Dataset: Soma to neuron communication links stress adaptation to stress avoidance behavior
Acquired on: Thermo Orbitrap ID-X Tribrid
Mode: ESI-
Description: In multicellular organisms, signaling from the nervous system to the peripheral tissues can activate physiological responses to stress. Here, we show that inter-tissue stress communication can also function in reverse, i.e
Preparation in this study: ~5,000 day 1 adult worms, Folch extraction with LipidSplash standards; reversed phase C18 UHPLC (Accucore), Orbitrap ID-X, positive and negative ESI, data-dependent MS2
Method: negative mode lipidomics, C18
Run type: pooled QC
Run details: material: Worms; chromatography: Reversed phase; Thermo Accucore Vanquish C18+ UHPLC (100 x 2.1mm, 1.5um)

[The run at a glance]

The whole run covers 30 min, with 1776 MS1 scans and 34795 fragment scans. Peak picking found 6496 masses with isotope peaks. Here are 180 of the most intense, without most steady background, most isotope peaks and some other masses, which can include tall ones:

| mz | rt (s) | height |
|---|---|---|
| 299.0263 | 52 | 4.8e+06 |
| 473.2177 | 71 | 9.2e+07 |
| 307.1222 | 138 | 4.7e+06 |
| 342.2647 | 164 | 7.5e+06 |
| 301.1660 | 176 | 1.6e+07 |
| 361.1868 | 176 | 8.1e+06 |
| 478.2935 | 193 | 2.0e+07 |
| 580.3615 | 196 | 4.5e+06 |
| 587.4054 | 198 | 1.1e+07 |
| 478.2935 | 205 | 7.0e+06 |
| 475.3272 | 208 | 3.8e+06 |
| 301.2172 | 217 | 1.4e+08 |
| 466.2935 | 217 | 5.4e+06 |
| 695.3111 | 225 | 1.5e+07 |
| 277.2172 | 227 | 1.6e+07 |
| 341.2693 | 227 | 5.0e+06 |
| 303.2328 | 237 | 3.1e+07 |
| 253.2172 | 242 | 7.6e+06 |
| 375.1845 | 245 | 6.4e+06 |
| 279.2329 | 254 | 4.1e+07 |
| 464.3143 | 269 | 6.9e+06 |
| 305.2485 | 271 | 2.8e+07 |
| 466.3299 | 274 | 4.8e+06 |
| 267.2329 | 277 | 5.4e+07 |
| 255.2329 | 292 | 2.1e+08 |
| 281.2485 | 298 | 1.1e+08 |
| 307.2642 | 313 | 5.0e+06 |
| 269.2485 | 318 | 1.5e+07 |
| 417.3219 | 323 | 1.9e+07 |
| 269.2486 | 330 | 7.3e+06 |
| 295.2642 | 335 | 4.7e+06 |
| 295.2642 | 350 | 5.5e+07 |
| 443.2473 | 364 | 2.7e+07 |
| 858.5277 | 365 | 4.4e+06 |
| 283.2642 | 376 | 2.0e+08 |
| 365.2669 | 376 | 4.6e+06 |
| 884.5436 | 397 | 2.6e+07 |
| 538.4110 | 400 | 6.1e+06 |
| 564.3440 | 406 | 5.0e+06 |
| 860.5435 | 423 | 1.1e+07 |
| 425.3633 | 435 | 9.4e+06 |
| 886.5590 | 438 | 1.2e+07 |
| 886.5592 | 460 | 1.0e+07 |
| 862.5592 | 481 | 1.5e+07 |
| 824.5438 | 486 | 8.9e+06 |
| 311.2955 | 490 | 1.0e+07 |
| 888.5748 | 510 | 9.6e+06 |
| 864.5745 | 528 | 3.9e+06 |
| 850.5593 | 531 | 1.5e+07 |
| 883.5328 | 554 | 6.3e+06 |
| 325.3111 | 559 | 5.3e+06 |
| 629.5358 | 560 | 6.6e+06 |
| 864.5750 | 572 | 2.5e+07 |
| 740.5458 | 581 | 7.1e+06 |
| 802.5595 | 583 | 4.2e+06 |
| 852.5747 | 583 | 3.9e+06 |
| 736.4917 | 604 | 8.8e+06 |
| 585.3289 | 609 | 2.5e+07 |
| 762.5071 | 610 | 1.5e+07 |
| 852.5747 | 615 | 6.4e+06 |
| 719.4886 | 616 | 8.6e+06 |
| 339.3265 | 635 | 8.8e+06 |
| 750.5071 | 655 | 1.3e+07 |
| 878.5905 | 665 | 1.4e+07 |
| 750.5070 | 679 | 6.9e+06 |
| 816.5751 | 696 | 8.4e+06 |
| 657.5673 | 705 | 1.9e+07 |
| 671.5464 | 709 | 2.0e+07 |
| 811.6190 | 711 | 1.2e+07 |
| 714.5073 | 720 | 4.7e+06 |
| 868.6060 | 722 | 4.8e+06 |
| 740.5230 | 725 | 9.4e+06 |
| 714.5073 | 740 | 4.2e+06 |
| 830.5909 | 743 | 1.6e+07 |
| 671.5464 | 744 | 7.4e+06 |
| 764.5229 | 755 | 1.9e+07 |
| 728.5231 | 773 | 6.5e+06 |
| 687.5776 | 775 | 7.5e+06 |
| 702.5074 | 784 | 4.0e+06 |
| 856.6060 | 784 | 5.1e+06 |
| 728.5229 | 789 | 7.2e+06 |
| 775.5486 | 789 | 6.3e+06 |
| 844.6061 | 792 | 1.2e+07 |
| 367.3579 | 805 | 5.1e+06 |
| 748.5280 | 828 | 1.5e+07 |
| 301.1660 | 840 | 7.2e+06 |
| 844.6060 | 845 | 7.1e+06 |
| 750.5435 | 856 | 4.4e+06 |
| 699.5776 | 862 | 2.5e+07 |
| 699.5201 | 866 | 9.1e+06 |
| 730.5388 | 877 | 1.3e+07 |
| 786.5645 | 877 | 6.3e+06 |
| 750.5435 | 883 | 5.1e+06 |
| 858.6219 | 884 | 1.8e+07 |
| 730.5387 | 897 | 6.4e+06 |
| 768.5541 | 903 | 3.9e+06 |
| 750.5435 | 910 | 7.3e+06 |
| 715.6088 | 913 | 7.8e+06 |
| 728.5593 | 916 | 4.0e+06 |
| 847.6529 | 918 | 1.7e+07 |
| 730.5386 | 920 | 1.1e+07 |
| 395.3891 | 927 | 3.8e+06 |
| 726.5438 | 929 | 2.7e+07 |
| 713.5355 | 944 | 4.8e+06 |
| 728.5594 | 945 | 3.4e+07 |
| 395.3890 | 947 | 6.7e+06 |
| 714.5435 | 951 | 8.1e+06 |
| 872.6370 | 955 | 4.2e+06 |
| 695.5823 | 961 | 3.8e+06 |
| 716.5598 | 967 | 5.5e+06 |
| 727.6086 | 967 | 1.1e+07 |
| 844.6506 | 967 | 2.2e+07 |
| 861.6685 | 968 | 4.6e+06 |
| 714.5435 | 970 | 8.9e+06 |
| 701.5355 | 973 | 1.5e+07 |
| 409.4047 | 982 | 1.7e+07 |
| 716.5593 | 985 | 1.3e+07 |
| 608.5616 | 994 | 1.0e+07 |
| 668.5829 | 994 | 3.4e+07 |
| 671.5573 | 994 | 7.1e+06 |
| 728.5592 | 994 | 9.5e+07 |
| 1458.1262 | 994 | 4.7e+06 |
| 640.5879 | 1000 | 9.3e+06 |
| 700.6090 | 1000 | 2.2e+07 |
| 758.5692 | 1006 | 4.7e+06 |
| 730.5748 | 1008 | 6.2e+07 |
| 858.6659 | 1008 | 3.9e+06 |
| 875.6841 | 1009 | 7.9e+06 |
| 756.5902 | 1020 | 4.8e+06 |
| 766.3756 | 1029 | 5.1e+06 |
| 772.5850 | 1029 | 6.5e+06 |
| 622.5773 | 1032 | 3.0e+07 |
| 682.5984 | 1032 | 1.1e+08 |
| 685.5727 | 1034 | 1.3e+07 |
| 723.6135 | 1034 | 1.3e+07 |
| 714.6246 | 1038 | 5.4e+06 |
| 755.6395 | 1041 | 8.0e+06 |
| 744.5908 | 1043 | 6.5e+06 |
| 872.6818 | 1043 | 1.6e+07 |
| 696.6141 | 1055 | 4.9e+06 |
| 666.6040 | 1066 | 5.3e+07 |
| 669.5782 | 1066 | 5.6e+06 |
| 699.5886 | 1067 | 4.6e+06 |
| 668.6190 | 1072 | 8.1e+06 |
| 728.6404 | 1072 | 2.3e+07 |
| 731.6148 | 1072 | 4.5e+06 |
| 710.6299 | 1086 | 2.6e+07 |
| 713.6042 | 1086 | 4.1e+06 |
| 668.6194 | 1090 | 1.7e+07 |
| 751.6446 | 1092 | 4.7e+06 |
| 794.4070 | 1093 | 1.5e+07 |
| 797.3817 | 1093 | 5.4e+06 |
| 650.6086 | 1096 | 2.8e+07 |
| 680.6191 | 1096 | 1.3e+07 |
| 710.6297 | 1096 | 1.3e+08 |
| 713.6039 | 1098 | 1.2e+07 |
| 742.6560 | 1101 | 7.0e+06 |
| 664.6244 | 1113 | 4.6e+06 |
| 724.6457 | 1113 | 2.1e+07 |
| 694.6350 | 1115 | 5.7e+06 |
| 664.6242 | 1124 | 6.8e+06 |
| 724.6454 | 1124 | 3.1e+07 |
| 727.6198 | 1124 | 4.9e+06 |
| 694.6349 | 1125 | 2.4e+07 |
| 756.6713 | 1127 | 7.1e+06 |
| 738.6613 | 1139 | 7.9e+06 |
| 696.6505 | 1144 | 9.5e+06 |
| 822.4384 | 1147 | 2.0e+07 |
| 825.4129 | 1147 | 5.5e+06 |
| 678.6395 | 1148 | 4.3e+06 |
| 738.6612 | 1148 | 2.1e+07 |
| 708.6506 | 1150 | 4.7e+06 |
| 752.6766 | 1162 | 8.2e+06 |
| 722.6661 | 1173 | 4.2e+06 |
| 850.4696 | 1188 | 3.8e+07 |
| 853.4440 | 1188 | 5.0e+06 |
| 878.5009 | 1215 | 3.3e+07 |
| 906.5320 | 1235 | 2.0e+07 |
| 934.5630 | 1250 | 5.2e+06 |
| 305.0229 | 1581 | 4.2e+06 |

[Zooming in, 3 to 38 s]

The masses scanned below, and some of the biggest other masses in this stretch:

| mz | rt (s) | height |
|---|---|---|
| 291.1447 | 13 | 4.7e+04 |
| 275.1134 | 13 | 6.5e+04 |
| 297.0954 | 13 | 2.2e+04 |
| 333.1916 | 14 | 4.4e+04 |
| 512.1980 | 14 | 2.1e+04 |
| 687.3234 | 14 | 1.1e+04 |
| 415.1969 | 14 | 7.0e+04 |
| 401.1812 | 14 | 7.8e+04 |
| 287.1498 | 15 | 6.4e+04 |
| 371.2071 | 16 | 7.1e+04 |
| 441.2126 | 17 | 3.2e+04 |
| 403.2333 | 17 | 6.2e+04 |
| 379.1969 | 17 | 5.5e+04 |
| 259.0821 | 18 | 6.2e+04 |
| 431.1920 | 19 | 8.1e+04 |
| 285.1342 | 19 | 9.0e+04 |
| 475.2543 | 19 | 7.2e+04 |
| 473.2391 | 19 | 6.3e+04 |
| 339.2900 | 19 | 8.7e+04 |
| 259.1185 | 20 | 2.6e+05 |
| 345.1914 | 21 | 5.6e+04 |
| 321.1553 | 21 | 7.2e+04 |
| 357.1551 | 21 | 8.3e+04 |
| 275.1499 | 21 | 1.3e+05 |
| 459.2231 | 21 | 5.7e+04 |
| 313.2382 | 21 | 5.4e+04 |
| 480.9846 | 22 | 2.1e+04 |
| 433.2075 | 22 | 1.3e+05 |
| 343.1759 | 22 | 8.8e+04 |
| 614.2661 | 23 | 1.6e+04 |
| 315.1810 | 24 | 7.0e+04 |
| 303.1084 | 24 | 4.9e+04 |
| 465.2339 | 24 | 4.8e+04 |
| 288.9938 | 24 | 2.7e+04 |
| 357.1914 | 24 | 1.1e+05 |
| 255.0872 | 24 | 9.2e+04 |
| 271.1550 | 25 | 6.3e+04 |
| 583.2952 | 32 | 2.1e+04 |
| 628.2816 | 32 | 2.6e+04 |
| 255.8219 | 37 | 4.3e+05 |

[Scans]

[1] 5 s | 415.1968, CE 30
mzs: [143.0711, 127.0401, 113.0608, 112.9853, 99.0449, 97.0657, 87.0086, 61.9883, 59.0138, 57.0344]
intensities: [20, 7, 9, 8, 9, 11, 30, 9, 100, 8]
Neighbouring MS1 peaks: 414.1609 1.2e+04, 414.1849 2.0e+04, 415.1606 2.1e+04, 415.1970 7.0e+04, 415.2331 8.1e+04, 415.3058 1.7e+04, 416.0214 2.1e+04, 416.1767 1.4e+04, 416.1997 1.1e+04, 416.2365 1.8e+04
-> Composition C20H31O9-; not identified further. Estimated probability 1.00.
Peak assignments: m/z 57.0344 C3H5O- | m/z 59.0138 C2H3O2- | m/z 87.0086 C3H3O3- | m/z 97.0657 C6H9O- | m/z 99.0449 C5H7O2- | m/z 113.0608 C6H9O2- | m/z 127.0401 C6H7O3- | m/z 143.0711 C7H11O3-

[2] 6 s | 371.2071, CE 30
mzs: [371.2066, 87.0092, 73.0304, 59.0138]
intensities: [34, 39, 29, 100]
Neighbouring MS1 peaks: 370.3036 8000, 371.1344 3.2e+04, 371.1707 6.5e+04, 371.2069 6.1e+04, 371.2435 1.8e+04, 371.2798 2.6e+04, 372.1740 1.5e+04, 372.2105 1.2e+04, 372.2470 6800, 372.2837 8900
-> Composition C19H31O7-; not identified further. Estimated probability 0.98.
Peak assignments: m/z 59.0138 C2H3O2- | m/z 73.0304 C3H5O2- | m/z 87.0092 C3H3O3- | m/z 371.2066 precursor

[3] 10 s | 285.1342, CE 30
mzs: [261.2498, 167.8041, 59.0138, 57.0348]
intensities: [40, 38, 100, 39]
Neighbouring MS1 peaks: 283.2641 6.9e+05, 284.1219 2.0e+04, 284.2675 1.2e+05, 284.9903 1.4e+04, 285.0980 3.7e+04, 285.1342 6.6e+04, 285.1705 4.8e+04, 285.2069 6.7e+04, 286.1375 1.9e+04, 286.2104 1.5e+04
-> Composition C14H21O6-; not identified further. Estimated probability 0.94.
Peak assignments: m/z 57.0348 C3H5O- | m/z 59.0138 C2H3O2-

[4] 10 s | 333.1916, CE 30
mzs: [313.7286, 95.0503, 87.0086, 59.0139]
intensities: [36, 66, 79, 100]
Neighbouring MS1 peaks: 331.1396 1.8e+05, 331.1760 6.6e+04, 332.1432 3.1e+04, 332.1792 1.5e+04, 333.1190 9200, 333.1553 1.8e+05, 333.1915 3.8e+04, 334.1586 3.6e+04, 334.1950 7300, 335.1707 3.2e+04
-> Composition C16H29O7-; not identified further. Estimated probability 0.90.
Peak assignments: m/z 59.0139 C2H3O2- | m/z 87.0086 C3H3O3- | m/z 95.0503 C6H7O-

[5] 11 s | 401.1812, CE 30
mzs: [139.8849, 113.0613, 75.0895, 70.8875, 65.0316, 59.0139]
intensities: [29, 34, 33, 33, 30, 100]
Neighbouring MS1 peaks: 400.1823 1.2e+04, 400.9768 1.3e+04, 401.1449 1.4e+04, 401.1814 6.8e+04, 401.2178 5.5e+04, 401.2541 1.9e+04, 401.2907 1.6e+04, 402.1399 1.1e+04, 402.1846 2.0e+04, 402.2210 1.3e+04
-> Composition C19H29O9-; not identified further. Estimated probability 0.95.
Peak assignments: m/z 59.0139 C2H3O2- | m/z 113.0613 C6H9O2-

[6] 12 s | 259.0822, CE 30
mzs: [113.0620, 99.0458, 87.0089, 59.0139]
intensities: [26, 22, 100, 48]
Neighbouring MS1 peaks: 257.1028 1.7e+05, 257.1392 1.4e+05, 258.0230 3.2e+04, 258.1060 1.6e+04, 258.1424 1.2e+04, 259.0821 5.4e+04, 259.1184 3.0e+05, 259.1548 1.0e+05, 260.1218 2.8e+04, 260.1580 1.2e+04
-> Composition C11H15O7-; not identified further. Estimated probability 0.99.
Peak assignments: m/z 59.0139 C2H3O2- | m/z 87.0089 C3H3O3- | m/z 99.0458 C5H7O2-

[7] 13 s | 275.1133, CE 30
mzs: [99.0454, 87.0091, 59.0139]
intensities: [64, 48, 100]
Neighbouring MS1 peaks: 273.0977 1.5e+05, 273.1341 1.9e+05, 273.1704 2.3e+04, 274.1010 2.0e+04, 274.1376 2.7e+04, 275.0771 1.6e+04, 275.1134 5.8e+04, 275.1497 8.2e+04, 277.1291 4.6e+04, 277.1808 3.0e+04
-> Composition C12H19O7-; not identified further. Estimated probability 0.94.
Peak assignments: m/z 59.0139 C2H3O2- | m/z 87.0091 C3H3O3- | m/z 99.0454 C5H7O2-

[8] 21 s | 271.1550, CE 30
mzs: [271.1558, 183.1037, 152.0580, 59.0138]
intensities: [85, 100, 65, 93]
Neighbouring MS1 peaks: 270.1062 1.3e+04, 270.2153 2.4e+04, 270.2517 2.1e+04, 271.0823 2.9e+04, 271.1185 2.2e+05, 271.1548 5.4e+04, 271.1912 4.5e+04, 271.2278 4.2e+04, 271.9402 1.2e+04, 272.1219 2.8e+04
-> Composition C14H23O5-; not identified further. This scan alone may not settle the call. The spectrum may be mixed.

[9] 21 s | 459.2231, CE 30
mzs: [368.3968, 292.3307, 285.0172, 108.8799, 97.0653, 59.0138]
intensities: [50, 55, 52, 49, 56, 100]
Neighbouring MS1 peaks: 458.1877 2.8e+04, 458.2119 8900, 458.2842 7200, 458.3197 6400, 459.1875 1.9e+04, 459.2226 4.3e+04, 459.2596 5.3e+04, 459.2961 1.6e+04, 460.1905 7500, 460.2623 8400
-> Tentative composition C22H35O10-. This scan alone may not settle the call. Some main peaks are unassigned, so the spectrum may be mixed. The spectrum may be mixed.

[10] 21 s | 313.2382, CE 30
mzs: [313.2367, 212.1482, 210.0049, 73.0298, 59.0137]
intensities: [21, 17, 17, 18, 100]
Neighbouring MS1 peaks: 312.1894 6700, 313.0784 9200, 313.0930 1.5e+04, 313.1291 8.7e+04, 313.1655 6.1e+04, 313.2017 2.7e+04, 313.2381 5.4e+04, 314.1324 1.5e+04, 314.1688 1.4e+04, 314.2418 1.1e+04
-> Composition C18H33O4-; not identified further. Estimated probability 0.96.
Peak assignments: m/z 59.0137 C2H3O2- | m/z 73.0298 C3H5O2- | m/z 313.2367 precursor

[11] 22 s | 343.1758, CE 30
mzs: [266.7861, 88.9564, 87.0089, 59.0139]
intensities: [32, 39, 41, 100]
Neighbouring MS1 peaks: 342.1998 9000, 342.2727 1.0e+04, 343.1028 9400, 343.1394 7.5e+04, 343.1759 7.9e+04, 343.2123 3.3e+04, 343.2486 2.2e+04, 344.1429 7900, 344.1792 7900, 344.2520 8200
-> Composition C17H27O7-; not identified further. Estimated probability 0.91.
Peak assignments: m/z 59.0139 C2H3O2- | m/z 87.0089 C3H3O3-

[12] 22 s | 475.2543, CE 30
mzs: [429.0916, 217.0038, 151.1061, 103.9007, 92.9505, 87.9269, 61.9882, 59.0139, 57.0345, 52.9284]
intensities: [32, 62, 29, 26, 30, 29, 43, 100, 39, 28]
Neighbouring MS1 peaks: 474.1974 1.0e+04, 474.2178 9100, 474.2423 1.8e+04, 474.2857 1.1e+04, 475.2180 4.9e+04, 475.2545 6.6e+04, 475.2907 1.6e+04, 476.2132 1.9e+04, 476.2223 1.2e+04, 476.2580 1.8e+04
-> Tentative composition C23H39O10-. Some main peaks are unassigned, so the spectrum may be mixed. The spectrum may be mixed.

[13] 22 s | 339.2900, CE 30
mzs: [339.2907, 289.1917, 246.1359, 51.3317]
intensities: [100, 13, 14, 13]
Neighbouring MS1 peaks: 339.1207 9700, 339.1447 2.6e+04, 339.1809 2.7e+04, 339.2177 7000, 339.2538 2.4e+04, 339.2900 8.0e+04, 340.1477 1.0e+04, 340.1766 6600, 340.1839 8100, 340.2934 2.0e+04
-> Tentative composition C21H39O3-. This scan alone may not settle the call. The spectrum may be mixed.

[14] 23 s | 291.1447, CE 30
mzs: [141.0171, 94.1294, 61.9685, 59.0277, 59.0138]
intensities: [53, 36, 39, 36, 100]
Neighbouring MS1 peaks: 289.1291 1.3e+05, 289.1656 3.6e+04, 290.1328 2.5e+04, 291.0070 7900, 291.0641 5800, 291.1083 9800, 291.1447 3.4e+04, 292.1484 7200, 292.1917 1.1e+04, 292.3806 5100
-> Tentative composition C13H23O7-. This scan alone may not settle the call. Some main peaks are unassigned, so the spectrum may be mixed.

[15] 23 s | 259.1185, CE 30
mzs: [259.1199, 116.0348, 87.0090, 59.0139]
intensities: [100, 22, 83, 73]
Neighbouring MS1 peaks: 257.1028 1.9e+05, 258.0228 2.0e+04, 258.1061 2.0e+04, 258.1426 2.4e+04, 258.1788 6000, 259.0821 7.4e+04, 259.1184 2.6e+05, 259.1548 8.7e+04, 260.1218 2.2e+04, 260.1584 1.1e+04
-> Composition C12H19O6-; not identified further. Estimated probability 0.90.
Possible structures for C12H20O6 [M-H]- (probability): 0.09 8-[(2S,4S)-2,4-dihydroxy-3-oxooxolan-2-yl]octanoic acid, O=C(O)CCCCCCCC1(O)OCC(O)C1=O | 0.03 CC(=O)OCCCC(O)CC1CC(O)CC(=O)O1 | 0.88 something else
Peak assignments: m/z 59.0139 C2H3O2- | m/z 87.0090 C3H3O3- | m/z 259.1199 precursor

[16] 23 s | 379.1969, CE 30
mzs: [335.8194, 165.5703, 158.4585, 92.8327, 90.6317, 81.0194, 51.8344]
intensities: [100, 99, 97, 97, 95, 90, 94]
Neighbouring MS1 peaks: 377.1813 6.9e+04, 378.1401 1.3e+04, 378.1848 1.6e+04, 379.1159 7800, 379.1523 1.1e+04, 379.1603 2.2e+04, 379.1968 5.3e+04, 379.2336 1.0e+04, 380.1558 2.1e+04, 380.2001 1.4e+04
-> Tentative composition C17H31O9-. This scan alone may not settle the call. Some main peaks are unassigned, so the spectrum may be mixed.

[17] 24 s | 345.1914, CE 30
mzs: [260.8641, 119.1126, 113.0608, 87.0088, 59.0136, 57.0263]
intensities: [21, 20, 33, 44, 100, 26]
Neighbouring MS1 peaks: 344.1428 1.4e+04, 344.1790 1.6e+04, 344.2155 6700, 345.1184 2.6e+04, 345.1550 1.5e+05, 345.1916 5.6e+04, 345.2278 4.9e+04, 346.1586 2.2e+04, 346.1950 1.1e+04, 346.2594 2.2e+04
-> Composition C17H29O7-; not identified further. Estimated probability 0.97.
Peak assignments: m/z 59.0136 C2H3O2- | m/z 87.0088 C3H3O3- | m/z 113.0608 C6H9O2-

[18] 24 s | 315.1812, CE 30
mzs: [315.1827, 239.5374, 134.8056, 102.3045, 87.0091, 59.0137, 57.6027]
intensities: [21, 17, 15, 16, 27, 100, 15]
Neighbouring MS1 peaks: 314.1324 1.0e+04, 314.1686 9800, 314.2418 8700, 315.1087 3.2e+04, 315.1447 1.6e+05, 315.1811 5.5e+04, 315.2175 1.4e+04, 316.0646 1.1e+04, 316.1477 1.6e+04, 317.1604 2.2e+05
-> Composition C16H27O6-; not identified further. Estimated probability 0.99. The spectrum may be mixed.
Peak assignments: m/z 59.0137 C2H3O2- | m/z 87.0091 C3H3O3- | m/z 315.1827 precursor

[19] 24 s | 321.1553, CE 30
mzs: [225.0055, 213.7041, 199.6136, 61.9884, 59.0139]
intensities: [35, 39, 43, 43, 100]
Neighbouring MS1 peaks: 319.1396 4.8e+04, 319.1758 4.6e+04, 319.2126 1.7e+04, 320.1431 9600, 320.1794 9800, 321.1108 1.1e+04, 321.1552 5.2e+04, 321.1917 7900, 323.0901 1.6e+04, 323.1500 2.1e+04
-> Tentative composition C14H25O8-. Some main peaks are unassigned, so the spectrum may be mixed.

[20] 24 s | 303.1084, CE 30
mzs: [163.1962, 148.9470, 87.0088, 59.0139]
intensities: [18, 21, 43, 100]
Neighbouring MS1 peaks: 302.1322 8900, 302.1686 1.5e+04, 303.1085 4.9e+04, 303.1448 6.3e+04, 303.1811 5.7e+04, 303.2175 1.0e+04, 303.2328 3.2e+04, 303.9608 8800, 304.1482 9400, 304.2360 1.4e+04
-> Tentative composition C13H19O8-. Estimated probability 0.85. The spectrum may be mixed.
Peak assignments: m/z 59.0139 C2H3O2- | m/z 87.0088 C3H3O3-

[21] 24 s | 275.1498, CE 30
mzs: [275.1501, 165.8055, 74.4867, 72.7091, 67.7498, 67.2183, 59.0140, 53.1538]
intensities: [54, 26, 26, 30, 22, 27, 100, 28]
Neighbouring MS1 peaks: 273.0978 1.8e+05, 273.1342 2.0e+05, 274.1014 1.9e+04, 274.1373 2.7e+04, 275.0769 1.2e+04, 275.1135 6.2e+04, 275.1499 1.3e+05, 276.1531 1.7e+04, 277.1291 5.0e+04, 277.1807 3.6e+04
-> Composition C13H23O6-; not identified further. This scan alone may not settle the call. Some main peaks are unassigned, so the spectrum may be mixed.

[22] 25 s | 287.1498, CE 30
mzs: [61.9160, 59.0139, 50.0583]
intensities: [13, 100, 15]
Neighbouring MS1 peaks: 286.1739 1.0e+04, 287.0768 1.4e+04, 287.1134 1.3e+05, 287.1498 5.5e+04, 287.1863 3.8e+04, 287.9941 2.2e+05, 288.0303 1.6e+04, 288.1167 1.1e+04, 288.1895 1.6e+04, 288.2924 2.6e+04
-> Composition C14H23O6-; not identified further. Estimated probability 0.96.
Peak assignments: m/z 59.0139 C2H3O2-

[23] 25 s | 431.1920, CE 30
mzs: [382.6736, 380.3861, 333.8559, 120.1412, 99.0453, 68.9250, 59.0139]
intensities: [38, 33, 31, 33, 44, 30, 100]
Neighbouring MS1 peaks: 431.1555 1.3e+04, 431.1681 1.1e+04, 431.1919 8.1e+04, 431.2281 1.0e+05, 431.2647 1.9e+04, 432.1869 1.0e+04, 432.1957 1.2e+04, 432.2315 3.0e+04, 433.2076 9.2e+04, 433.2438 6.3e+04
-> Tentative composition C20H31O10-. This scan alone may not settle the call. Some main peaks are unassigned, so the spectrum may be mixed. The spectrum may be mixed.

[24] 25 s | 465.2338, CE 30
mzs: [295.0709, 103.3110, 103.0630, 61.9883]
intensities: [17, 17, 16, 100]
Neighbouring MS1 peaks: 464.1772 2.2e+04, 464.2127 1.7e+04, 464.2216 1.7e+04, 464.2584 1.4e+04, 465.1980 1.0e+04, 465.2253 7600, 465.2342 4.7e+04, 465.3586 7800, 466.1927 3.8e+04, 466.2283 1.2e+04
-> Tentative composition C21H37O11-. Another ion of the same compound would help confirm this. Some main peaks are unassigned, so the spectrum may be mixed.

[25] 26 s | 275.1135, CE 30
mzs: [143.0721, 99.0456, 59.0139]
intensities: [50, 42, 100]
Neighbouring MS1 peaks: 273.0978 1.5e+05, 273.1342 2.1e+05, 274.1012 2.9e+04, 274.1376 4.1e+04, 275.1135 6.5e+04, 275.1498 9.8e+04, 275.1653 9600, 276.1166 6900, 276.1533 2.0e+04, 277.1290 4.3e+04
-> Tentative composition C12H19O7-. This scan alone may not settle the call. Estimated probability 0.83. The spectrum may be mixed.
Peak assignments: m/z 59.0139 C2H3O2- | m/z 99.0456 C5H7O2- | m/z 143.0721 C7H11O3-

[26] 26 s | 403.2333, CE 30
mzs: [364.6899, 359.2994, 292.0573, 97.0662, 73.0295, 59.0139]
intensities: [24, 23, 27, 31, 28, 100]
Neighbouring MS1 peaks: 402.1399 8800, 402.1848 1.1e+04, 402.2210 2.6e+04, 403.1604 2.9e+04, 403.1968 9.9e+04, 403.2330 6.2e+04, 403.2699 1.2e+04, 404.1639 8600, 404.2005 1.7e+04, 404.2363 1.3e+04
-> Composition C20H35O8-; not identified further. Estimated probability 0.98.
Peak assignments: m/z 59.0139 C2H3O2- | m/z 73.0295 C3H5O2- | m/z 97.0662 C6H9O-

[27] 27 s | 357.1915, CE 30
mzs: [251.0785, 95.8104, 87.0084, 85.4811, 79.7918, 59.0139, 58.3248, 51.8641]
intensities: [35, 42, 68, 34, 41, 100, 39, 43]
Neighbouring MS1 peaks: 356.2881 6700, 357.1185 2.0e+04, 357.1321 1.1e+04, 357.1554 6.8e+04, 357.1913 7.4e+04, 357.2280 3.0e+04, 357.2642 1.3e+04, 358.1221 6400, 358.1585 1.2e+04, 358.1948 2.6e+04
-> Composition C18H29O7-; not identified further. Some main peaks are unassigned, so the spectrum may be mixed. The spectrum may be mixed.

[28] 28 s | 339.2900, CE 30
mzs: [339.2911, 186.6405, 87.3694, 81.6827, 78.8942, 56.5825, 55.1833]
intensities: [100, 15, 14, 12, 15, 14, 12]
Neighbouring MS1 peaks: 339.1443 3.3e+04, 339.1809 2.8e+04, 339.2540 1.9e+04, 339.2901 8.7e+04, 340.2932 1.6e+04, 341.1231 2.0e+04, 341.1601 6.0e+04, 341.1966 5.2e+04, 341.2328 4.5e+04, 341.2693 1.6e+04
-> Tentative composition C21H39O3-. This scan alone may not settle the call.

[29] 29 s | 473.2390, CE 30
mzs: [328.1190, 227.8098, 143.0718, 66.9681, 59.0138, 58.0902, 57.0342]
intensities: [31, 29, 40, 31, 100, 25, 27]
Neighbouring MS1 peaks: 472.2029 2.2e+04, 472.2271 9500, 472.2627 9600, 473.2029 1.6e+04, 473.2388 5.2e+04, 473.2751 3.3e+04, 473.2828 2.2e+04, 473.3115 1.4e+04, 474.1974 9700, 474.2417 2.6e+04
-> Tentative composition C23H37O10-. Another ion of the same compound would help confirm this. Estimated probability 0.64. The spectrum may be mixed.
Peak assignments: m/z 57.0342 C3H5O- | m/z 59.0138 C2H3O2- | m/z 143.0718 C7H11O3-

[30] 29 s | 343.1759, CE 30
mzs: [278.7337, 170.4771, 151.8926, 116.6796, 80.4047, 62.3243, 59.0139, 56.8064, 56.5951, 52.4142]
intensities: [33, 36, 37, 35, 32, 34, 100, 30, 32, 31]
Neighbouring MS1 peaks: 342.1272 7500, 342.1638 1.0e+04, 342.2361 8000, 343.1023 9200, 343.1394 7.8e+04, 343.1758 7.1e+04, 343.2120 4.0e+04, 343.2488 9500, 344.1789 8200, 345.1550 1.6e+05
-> Tentative composition C17H27O7-. Some main peaks are unassigned, so the spectrum may be mixed. The spectrum may be mixed.

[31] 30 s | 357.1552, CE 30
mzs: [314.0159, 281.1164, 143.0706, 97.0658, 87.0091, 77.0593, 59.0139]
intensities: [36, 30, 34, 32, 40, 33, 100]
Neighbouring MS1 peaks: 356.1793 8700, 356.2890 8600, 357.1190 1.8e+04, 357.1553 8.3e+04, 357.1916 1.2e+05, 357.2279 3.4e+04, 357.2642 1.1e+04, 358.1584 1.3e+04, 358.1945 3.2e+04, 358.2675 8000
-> Composition C17H25O8-; not identified further. Estimated probability 0.96.
Peak assignments: m/z 59.0139 C2H3O2- | m/z 87.0091 C3H3O3- | m/z 97.0658 C6H9O- | m/z 143.0706 C7H11O3-

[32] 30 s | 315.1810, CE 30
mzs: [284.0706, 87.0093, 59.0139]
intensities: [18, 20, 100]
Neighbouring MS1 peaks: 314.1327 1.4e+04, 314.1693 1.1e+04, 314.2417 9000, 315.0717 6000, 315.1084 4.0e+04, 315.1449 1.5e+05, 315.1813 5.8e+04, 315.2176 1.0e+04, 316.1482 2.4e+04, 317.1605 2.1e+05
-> Composition C16H27O6-; not identified further. Estimated probability 0.98.
Peak assignments: m/z 59.0139 C2H3O2- | m/z 87.0093 C3H3O3-

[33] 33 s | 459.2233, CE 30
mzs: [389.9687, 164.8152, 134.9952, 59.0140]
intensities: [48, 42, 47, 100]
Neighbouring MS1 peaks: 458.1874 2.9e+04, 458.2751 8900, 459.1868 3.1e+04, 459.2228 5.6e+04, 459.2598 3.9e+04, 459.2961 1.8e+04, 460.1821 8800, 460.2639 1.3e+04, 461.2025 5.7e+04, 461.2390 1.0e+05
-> Composition C22H35O10-; not identified further. Another ion of the same compound would help confirm this. Some main peaks are unassigned, so the spectrum may be mixed. The spectrum may be mixed.

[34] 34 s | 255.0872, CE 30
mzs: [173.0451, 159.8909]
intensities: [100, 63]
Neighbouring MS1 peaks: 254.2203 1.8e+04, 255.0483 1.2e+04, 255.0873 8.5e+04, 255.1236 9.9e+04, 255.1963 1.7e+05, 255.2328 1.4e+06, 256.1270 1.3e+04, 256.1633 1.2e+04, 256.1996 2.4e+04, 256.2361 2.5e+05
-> Composition C12H15O6-; not identified further. This scan alone may not settle the call. Estimated probability 0.96. The spectrum may be mixed.
Peak assignments: m/z 173.0451 C7H9O5- (loss of C5H6O)

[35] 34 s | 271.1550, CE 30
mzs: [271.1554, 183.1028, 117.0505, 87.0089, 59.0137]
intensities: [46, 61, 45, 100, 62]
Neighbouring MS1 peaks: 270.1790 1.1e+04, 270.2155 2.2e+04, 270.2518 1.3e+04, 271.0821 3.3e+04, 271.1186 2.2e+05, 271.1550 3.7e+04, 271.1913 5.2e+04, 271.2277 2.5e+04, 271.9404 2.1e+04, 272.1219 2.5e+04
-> Tentative composition C14H23O5-. Estimated probability 0.77. The spectrum may be mixed.
Peak assignments: m/z 59.0137 C2H3O2- | m/z 87.0089 C3H3O3- | m/z 183.1028 C10H15O3- (loss of C4H8O2) | m/z 271.1554 precursor

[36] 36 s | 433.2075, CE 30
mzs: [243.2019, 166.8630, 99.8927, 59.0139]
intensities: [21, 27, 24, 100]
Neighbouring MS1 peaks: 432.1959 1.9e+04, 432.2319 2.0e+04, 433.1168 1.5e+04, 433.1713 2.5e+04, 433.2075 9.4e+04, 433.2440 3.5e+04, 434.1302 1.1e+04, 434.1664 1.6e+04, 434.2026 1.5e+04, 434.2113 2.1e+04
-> Composition C20H33O10-; not identified further. Estimated probability 0.91.
Peak assignments: m/z 59.0139 C2H3O2-

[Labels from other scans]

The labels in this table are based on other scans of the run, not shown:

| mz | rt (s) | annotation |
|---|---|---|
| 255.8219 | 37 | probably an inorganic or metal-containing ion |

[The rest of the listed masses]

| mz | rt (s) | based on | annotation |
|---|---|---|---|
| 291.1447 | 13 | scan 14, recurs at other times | tentatively C13H23O7- (the spectrum may be mixed) (perhaps background, or a peak's tail) |
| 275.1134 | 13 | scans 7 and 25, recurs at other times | C12H19O7- (perhaps background, or a peak's tail) |
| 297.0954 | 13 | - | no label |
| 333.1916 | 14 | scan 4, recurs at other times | C16H29O7- (perhaps background, or a peak's tail) |
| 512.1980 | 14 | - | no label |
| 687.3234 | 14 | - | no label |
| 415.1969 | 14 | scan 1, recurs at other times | C20H31O9- (perhaps background, or a peak's tail) |
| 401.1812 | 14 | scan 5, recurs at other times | C19H29O9- (perhaps background, or a peak's tail) |
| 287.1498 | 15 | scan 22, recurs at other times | C14H23O6- (perhaps background, or a peak's tail) |
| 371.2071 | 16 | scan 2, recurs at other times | C19H31O7- (perhaps background, or a peak's tail) |
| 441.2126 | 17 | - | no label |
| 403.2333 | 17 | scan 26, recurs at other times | C20H35O8- (perhaps background, or a peak's tail) |
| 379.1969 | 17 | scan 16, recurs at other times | tentatively C17H31O9- (the spectrum may be mixed) (perhaps background, or a peak's tail) |
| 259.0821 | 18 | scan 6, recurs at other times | C11H15O7- (perhaps background, or a peak's tail) |
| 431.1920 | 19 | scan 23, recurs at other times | tentatively C20H31O10- (the spectrum may be mixed) (perhaps background, or a peak's tail) |
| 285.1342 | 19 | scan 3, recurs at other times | C14H21O6- (perhaps background, or a peak's tail) |
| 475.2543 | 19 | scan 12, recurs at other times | tentatively C23H39O10- (the spectrum may be mixed) (perhaps background, or a peak's tail) |
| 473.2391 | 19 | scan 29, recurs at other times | tentatively C23H37O10- (the spectrum may be mixed) (perhaps background, or a peak's tail) |
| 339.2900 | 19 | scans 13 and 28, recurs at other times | tentatively C21H39O3- (the spectrum may be mixed) (perhaps background, or a peak's tail) |
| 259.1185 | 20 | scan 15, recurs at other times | C12H19O6- (perhaps background, or a peak's tail) |
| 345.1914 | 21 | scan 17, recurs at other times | C17H29O7- (perhaps background, or a peak's tail) |
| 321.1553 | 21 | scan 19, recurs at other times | tentatively C14H25O8- (the spectrum may be mixed) (perhaps background, or a peak's tail) |
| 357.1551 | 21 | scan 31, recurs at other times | C17H25O8- (perhaps background, or a peak's tail) |
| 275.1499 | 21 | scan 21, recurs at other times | probably C13H23O6- (the spectrum may be mixed) (perhaps background, or a peak's tail) |
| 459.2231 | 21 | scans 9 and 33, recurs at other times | tentatively C22H35O10- (the spectrum may be mixed) (perhaps background, or a peak's tail) |
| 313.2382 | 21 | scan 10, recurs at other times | C18H33O4- (perhaps background, or a peak's tail) |
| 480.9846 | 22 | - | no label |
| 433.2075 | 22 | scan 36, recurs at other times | C20H33O10- (perhaps background, or a peak's tail) |
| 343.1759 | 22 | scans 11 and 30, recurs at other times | C17H27O7- (perhaps background, or a peak's tail) |
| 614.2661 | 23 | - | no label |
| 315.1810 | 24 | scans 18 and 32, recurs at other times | C16H27O6- (the spectrum may be mixed) (perhaps background, or a peak's tail) |
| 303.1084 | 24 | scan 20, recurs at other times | tentatively C13H19O8- (the spectrum may be mixed) (perhaps background, or a peak's tail) |
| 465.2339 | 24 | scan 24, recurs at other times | tentatively C21H37O11- (the spectrum may be mixed) (perhaps background, or a peak's tail) |
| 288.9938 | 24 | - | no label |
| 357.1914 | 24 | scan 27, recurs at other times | probably C18H29O7- (the spectrum may be mixed) (perhaps background, or a peak's tail) |
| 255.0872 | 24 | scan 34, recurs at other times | probably C12H15O6- (the spectrum may be mixed) (perhaps background, or a peak's tail) |
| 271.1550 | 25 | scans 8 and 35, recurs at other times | probably C14H23O5- (the spectrum may be mixed) (perhaps background, or a peak's tail) |
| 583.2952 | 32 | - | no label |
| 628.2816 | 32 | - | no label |